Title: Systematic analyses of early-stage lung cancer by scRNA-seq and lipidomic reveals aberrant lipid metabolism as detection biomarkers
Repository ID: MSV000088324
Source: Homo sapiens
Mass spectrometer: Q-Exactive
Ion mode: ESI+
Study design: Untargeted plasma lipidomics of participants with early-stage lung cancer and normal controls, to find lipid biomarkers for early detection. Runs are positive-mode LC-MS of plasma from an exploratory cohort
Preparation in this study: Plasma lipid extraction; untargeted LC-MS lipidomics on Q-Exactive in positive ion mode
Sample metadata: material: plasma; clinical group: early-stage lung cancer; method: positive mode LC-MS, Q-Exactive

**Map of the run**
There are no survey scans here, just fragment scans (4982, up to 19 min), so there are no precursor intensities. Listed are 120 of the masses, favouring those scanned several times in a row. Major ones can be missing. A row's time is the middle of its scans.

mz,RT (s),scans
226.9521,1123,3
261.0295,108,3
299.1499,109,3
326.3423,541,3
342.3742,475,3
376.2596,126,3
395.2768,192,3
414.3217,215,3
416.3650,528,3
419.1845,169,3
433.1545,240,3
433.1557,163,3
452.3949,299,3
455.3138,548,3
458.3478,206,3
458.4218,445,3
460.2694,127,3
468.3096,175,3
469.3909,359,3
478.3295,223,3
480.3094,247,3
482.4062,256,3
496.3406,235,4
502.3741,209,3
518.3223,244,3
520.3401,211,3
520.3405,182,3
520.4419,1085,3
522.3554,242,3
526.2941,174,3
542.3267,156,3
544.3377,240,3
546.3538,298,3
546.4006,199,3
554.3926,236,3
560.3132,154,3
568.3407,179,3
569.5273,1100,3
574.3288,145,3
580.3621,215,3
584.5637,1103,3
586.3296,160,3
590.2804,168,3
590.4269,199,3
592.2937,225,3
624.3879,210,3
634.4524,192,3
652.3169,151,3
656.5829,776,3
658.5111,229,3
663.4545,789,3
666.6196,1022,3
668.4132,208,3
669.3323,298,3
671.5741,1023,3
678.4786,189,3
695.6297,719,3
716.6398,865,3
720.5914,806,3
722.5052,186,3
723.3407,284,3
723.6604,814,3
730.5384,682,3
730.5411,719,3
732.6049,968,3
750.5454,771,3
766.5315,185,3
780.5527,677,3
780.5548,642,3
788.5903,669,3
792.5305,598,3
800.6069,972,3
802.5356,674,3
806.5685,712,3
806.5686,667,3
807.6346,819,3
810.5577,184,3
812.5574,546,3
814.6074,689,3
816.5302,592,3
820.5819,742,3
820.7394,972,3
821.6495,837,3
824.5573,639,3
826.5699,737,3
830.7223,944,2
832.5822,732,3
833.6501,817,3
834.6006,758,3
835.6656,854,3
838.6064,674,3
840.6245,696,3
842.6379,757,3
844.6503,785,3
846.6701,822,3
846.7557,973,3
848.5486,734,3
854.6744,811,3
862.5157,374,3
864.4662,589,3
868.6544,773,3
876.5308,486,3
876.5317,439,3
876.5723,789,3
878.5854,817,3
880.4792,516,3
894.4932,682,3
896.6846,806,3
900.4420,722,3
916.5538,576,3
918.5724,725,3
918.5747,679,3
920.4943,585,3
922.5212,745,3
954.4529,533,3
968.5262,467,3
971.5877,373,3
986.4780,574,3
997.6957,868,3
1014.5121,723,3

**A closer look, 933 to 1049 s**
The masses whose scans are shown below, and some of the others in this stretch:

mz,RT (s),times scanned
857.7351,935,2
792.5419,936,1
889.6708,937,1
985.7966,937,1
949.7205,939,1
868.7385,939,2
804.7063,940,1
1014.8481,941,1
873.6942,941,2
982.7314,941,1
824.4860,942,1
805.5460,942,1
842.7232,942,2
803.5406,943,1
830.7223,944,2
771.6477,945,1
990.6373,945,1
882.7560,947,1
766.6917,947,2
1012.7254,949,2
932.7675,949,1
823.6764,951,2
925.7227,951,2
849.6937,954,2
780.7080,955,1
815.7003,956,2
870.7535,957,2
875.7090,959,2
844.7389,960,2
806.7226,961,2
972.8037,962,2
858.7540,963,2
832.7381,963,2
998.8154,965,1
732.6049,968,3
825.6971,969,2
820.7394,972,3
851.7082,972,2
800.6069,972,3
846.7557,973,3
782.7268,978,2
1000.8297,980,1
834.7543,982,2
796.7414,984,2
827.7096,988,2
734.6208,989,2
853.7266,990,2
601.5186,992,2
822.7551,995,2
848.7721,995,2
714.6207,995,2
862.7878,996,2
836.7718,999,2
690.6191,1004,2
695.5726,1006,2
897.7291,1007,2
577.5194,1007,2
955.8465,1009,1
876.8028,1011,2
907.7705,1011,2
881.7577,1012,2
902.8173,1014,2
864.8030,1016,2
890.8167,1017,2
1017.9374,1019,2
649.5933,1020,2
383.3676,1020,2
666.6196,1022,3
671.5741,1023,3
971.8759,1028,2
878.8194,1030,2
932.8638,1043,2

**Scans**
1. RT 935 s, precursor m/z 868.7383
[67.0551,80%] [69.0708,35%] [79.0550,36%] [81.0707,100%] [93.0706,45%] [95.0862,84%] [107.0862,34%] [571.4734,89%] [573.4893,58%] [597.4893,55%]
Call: triacylglycerol; TG 52:6; C55H94O6; [M+NH4]+. Sum composition; the individual chains are not resolved.
Peak assignments: m/z 67.0551 C5H7+; m/z 69.0708 C5H9+; m/z 79.0550 C6H7+; m/z 81.0707 C6H9+; m/z 93.0706 C7H9+; m/z 95.0862 C7H11+; m/z 107.0862 C8H11+; m/z 571.4734 C37H63O4+; m/z 573.4893 C37H65O4+; m/z 597.4893 C39H65O4+

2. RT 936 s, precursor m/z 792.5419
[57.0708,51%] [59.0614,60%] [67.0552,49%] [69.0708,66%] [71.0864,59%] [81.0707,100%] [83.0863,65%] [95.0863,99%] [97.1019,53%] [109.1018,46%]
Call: Fragments with one fitting formula: 109.1018 C8H13+, 97.1019 C7H13+, 95.0863 C7H11+, 83.0863 C6H11+, 81.0707 C6H9+, 71.0864 C5H11+, 69.0708 C5H9+, 67.0552 C5H7+, 59.0614 C2H7N2+, 57.0708 C4H9+. No confident formula. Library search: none.

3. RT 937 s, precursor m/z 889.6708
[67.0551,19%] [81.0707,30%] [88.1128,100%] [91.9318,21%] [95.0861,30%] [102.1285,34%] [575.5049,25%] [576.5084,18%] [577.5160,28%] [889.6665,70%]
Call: Comes out with scan 1, and together they fit one molecule, C55H94O6, as [M+NH4]+ there and [M+K]+ here. The ion is then C55H94KO6+.
Peak assignments: m/z 67.0551 C5H7+; m/z 81.0707 C6H9+; m/z 95.0861 C7H11+; m/z 575.5049 C37H67O4+; m/z 576.5084 C39H69K+•; m/z 577.5160 C39H70K+; m/z 889.6665 C55H94KO6+ (precursor)

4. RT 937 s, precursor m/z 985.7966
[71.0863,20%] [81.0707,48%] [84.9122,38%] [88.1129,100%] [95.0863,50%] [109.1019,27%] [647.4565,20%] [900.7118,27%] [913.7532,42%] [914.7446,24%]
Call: Best ion formula, uncertain: C63H105N2O6+. This ion alone may not settle the call. (p = 0.81).
Peak assignments: m/z 71.0863 C5H11+; m/z 81.0707 C6H9+; m/z 88.1129 C5H14N+; m/z 95.0863 C7H11+; m/z 109.1019 C8H13+; m/z 647.4565 C41H61NO5+•; m/z 900.7118 C58H94NO6+ (C5H11N lost); m/z 913.7532 C63H97N2O2+; m/z 914.7446 C63H96NO3+

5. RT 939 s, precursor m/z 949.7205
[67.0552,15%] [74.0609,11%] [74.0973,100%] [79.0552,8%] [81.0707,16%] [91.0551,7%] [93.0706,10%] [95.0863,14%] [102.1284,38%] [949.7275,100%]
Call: Best ion formula, uncertain: C61H98NaO6+. A better scan would help confirm this. Much of the strong signal is not assigned to this ion.

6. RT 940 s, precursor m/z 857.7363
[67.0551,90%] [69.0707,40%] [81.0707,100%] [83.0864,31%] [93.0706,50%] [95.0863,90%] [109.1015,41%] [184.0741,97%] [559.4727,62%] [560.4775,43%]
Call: Fragments with one fitting formula: 109.1015 C8H13+, 95.0863 C7H11+, 93.0706 C7H9+, 83.0864 C6H11+, 81.0707 C6H9+, 69.0707 C5H9+, 67.0551 C5H7+. No confident formula. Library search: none.

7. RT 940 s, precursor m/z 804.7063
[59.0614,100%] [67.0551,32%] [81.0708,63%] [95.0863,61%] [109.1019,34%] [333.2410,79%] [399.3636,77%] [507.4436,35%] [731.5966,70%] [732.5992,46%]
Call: Fragments with one fitting formula: 109.1019 C8H13+, 95.0863 C7H11+, 81.0708 C6H9+, 67.0551 C5H7+, 59.0614 C2H7N2+. No confident formula. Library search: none.

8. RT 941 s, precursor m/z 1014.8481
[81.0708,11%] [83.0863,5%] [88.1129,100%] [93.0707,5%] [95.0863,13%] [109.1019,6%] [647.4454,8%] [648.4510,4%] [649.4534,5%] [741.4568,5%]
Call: Fragments with one fitting formula: 109.1019 C8H13+, 95.0863 C7H11+, 88.1129 C5H14N+, 81.0708 C6H9+. No confident formula. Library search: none.

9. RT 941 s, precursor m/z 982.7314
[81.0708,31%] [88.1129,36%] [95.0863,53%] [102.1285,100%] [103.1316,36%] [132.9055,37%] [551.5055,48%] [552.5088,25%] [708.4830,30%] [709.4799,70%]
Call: Best ion formula, uncertain: C61H101KNO6+. This ion alone may not settle the call. (p = 0.61).
Peak assignments: m/z 81.0708 C6H9+; m/z 88.1129 C5H14N+; m/z 95.0863 C7H11+; m/z 102.1285 C6H16N+; m/z 551.5055 C35H67O4+; m/z 708.4830 C45H67KNO3+; m/z 709.4799 C42H70KO6+

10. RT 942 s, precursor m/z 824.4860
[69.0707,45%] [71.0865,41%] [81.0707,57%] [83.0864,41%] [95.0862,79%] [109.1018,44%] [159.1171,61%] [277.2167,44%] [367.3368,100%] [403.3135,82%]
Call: Fragments with one fitting formula: 109.1018 C8H13+, 95.0862 C7H11+, 83.0864 C6H11+, 81.0707 C6H9+, 71.0865 C5H11+, 69.0707 C5H9+. No confident formula. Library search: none.

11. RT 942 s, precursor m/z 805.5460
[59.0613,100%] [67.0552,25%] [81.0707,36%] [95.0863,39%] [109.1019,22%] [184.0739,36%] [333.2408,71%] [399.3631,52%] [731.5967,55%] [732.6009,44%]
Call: Fragments with one fitting formula: 109.1019 C8H13+, 95.0863 C7H11+, 81.0707 C6H9+, 67.0552 C5H7+, 59.0613 C2H7N2+. No confident formula. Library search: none.

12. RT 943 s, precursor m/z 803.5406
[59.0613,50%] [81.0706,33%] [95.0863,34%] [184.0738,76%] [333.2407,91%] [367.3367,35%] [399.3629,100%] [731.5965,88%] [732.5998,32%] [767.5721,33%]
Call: Best ion formula, uncertain: C46H77NO8P+. The selected precursor is its M+1 isotope peak. (p = 0.51)

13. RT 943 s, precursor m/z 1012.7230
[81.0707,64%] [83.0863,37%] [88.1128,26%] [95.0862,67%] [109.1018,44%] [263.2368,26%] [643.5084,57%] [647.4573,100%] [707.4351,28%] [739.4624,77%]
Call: Fragments with one fitting formula: 109.1018 C8H13+, 95.0862 C7H11+, 88.1128 C5H14N+, 83.0863 C6H11+, 81.0707 C6H9+. No confident formula. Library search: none.

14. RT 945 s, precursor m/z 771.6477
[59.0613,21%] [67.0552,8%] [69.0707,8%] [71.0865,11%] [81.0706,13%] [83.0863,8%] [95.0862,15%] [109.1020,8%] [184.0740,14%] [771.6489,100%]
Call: Fragments with one fitting formula: 109.1020 C8H13+, 95.0862 C7H11+, 83.0863 C6H11+, 81.0706 C6H9+, 71.0865 C5H11+, 69.0707 C5H9+, 67.0552 C5H7+, 59.0613 C2H7N2+. No confident formula. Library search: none.

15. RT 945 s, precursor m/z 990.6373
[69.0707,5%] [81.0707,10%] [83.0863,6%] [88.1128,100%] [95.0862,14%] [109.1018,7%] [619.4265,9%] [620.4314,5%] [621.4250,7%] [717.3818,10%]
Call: Fragments with one fitting formula: 109.1018 C8H13+, 95.0862 C7H11+, 88.1128 C5H14N+, 83.0863 C6H11+, 81.0707 C6H9+, 69.0707 C5H9+. No confident formula. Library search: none.

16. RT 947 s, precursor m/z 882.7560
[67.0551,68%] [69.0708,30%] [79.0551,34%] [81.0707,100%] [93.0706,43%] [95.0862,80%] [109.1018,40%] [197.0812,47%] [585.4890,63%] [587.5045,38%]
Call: [M+NH4]+ of TG 53:6, C56H96O6 (rule-based lipid annotation).
Peak assignments: m/z 67.0551 C5H7+; m/z 69.0708 C5H9+; m/z 79.0551 C6H7+; m/z 81.0707 C6H9+; m/z 93.0706 C7H9+; m/z 95.0862 C7H11+; m/z 109.1018 C8H13+; m/z 197.0812 C10H13O4+; m/z 585.4890 C38H65O4+; m/z 587.5045 C38H67O4+

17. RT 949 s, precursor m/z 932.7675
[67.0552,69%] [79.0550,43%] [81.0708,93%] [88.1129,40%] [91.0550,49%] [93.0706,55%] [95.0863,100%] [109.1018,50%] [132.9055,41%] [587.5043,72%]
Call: Ion formula C60H102NO6+; adduct and structure open. (p = 0.94). Likely class: Glycerolipids.
Peak assignments: m/z 67.0552 C5H7+; m/z 79.0550 C6H7+; m/z 81.0708 C6H9+; m/z 91.0550 C7H7+; m/z 93.0706 C7H9+; m/z 95.0863 C7H11+; m/z 109.1018 C8H13+; m/z 587.5043 C38H67O4+

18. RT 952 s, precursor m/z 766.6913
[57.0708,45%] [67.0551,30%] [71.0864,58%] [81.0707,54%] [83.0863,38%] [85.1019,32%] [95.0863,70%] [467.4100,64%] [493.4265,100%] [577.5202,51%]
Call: Ion formula C47H92NO6+; adduct and structure open. (p = 0.99).
Peak assignments: m/z 57.0708 C4H9+; m/z 67.0551 C5H7+; m/z 71.0864 C5H11+; m/z 81.0707 C6H9+; m/z 83.0863 C6H11+; m/z 85.1019 C6H13+; m/z 95.0863 C7H11+; m/z 467.4100 C29H55O4+; m/z 493.4265 C31H57O4+; m/z 577.5202 C37H69O4+ (C10H23NO2 lost)

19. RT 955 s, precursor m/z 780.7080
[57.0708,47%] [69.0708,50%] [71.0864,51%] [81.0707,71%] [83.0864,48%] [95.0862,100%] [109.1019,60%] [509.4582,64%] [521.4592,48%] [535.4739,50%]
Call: Ion formula C48H94NO6+; adduct and structure open. (p = 1.00).
Peak assignments: m/z 57.0708 C4H9+; m/z 69.0708 C5H9+; m/z 71.0864 C5H11+; m/z 81.0707 C6H9+; m/z 83.0864 C6H11+; m/z 95.0862 C7H11+; m/z 109.1019 C8H13+; m/z 509.4582 C32H61O4+; m/z 521.4592 C33H61O4+; m/z 535.4739 C34H63O4+

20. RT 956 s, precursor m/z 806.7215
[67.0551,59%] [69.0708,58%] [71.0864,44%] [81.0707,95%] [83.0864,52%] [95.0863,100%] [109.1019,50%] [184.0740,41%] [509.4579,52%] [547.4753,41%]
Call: Precursor ion composition C50H96NO6+; no structure assigned.
Peak assignments: m/z 67.0551 C5H7+; m/z 69.0708 C5H9+; m/z 71.0864 C5H11+; m/z 81.0707 C6H9+; m/z 83.0864 C6H11+; m/z 95.0863 C7H11+; m/z 109.1019 C8H13+; m/z 509.4579 C32H61O4+; m/z 547.4753 C35H63O4+

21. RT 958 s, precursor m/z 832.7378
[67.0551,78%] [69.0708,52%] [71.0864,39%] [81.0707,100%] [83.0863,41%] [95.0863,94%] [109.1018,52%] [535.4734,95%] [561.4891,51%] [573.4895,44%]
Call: triacylglycerol; TG 49:3; C52H94O6; [M+NH4]+. Only the total of carbons and double bonds is known.
Peak assignments: m/z 67.0551 C5H7+; m/z 69.0708 C5H9+; m/z 71.0864 C5H11+; m/z 81.0707 C6H9+; m/z 83.0863 C6H11+; m/z 95.0863 C7H11+; m/z 109.1018 C8H13+; m/z 535.4734 C34H63O4+; m/z 561.4891 C36H65O4+; m/z 573.4895 C37H65O4+

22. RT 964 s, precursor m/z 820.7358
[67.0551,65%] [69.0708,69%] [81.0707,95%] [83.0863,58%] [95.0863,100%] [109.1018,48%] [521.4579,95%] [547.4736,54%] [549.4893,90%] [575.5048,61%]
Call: [M+NH4]+ of TG 48:2, C51H94O6 (rule-based lipid annotation).
Peak assignments: m/z 67.0551 C5H7+; m/z 69.0708 C5H9+; m/z 81.0707 C6H9+; m/z 83.0863 C6H11+; m/z 95.0863 C7H11+; m/z 109.1018 C8H13+; m/z 521.4579 C33H61O4+; m/z 547.4736 C35H63O4+; m/z 549.4893 C35H65O4+; m/z 575.5048 C37H67O4+

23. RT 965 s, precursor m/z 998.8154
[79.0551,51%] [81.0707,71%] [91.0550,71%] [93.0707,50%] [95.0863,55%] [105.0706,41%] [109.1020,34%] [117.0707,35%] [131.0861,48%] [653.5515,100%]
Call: Ion formula C65H108NO6+; adduct and structure open. (p = 0.99). Likely class: Glycerolipids.
Peak assignments: m/z 79.0551 C6H7+; m/z 81.0707 C6H9+; m/z 91.0550 C7H7+; m/z 93.0707 C7H9+; m/z 95.0863 C7H11+; m/z 105.0706 C8H9+; m/z 109.1020 C8H13+; m/z 117.0707 C9H9+; m/z 131.0861 C10H11+; m/z 653.5515 C43H73O4+

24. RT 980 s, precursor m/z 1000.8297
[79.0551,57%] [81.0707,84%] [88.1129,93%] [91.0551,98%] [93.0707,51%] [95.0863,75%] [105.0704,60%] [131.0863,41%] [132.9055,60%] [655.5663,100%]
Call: Best ion formula, uncertain: C65H110NO6+. (p = 0.50).
Peak assignments: m/z 79.0551 C6H7+; m/z 81.0707 C6H9+; m/z 91.0551 C7H7+; m/z 93.0707 C7H9+; m/z 95.0863 C7H11+; m/z 105.0704 C8H9+; m/z 131.0863 C10H11+; m/z 655.5663 C43H75O4+

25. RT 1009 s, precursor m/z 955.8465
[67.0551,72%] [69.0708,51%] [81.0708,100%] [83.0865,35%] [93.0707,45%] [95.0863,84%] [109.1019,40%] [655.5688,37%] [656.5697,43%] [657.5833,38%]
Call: Ion formula C60H111N2O6+; adduct and structure open. This ion alone may not settle the call. (p = 0.92).
Peak assignments: m/z 67.0551 C5H7+; m/z 69.0708 C5H9+; m/z 81.0708 C6H9+; m/z 83.0865 C6H11+; m/z 93.0707 C7H9+; m/z 95.0863 C7H11+; m/z 109.1019 C8H13+; m/z 656.5697 C42H74NO4+

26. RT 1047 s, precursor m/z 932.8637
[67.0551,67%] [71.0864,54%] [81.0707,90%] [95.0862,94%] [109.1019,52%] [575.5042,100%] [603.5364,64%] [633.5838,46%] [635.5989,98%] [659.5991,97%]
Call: Ion formula C59H114NO6+; adduct and structure open. A better scan would help confirm this. (p = 0.97).
Peak assignments: m/z 67.0551 C5H7+; m/z 71.0864 C5H11+; m/z 81.0707 C6H9+; m/z 95.0862 C7H11+; m/z 109.1019 C8H13+; m/z 575.5042 C37H67O4+; m/z 603.5364 C39H71O4+; m/z 633.5838 C41H77O4+; m/z 635.5989 C41H79O4+; m/z 659.5991 C43H79O4+

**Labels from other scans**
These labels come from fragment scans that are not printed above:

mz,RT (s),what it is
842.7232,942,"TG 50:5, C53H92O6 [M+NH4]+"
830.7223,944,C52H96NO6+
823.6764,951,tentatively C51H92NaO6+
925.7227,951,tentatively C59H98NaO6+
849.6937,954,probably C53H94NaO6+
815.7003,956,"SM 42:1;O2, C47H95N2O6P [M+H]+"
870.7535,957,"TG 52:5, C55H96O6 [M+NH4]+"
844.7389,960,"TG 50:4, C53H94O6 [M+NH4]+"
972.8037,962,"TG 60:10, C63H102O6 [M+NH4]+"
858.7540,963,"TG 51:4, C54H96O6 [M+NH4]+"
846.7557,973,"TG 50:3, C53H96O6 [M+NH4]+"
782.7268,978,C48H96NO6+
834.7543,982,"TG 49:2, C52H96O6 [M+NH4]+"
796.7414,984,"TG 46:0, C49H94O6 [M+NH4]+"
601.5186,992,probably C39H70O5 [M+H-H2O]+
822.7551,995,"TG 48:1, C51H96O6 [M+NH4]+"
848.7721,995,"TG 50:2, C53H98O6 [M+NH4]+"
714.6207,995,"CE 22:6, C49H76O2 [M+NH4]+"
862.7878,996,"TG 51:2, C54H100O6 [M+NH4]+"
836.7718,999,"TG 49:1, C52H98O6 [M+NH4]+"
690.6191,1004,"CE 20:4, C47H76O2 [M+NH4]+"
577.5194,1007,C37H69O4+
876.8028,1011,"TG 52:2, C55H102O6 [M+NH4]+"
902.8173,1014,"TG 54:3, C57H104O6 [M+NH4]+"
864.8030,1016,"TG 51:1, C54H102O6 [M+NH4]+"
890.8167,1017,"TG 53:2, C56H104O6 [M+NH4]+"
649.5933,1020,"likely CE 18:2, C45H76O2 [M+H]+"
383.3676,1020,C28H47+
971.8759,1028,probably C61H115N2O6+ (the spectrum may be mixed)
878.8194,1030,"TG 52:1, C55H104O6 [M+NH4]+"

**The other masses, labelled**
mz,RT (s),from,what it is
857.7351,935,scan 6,not assigned
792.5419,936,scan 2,not assigned
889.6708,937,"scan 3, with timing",probably [M+K]+ of the molecule that gives 868.7385 (TG 52:6)
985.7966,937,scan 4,tentatively C63H105N2O6+
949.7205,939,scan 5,tentatively C61H98NaO6+ (the spectrum may be mixed)
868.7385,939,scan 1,"TG 52:6, C55H94O6 [M+NH4]+"
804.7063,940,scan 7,not assigned
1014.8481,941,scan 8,not assigned
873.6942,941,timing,probably [M+Na]+ of the molecule that gives 868.7385 (TG 52:6)
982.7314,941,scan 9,tentatively C61H101KNO6+
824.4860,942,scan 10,not assigned
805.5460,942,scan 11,not assigned
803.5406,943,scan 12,perhaps an isotope peak of C46H77NO8P+
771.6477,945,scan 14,not assigned
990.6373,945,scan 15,not assigned
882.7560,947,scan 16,"TG 53:6, C56H96O6 [M+NH4]+"
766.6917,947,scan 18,C47H92NO6+
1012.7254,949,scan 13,not assigned
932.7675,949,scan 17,C60H102NO6+
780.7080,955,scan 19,C48H94NO6+
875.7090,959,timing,probably [M+Na]+ of the molecule that gives 870.7535 (TG 52:5)
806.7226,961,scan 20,C50H96NO6+
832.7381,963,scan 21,"TG 49:3, C52H94O6 [M+NH4]+"
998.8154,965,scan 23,C65H108NO6+
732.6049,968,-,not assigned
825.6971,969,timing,probably [M+Na]+ of the molecule that gives 820.7394 (TG 48:2)
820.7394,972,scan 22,"TG 48:2, C51H94O6 [M+NH4]+"
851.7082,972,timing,probably [M+Na]+ of the molecule that gives 846.7557 (TG 50:3)
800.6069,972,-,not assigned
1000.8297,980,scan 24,tentatively C65H110NO6+
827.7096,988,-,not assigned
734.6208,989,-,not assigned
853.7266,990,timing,probably [M+Na]+ of the molecule that gives 848.7721 (TG 50:2)
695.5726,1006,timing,probably [M+Na]+ of the molecule that gives 690.6191 (CE 20:4)
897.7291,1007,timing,probably [M+K]+ of the molecule that gives 876.8028 (TG 52:2)
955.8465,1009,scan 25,probably C60H111N2O6+
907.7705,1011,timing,probably [M+Na]+ of the molecule that gives 902.8173 (TG 54:3)
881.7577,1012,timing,probably [M+Na]+ of the molecule that gives 876.8028 (TG 52:2)
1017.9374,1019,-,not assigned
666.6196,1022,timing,probably [M+NH4]+ of the molecule that gives 649.5933 (likely CE 18:2)
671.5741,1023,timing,probably [M+Na]+ of the molecule that gives 649.5933 (likely CE 18:2)
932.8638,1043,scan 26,probably C59H114NO6+

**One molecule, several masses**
- At 939 s, 3 masses probably come from one molecule, TG 52:6 (C55H94O6): 868.7385 [M+NH4]+, 873.6942 [M+Na]+ and 889.6708 [M+K]+.
- At 957 s, 2 masses probably come from one molecule, TG 52:5 (C55H96O6): 870.7535 [M+NH4]+ and 875.7090 [M+Na]+.
- At 972 s, 2 masses probably come from one molecule, TG 48:2 (C51H94O6): 820.7394 [M+NH4]+ and 825.6971 [M+Na]+.
- At 973 s, 2 masses probably come from one molecule, TG 50:3 (C53H96O6): 846.7557 [M+NH4]+ and 851.7082 [M+Na]+.
- At 995 s, 2 masses probably come from one molecule, TG 50:2 (C53H98O6): 848.7721 [M+NH4]+ and 853.7266 [M+Na]+.
- At 1004 s, 2 masses probably come from one molecule, CE 20:4 (C47H76O2): 690.6191 [M+NH4]+ and 695.5726 [M+Na]+.
- At 1011 s, 3 masses probably come from one molecule, TG 52:2 (C55H102O6): 876.8028 [M+NH4]+, 881.7577 [M+Na]+ and 897.7291 [M+K]+.
- At 1014 s, 2 masses probably come from one molecule, TG 54:3 (C57H104O6): 902.8173 [M+NH4]+ and 907.7705 [M+Na]+.
- At 1020 s, 3 masses probably come from one molecule, likely CE 18:2 (C45H76O2): 649.5933 [M+H]+, 671.5741 [M+Na]+ and 666.6196 [M+NH4]+.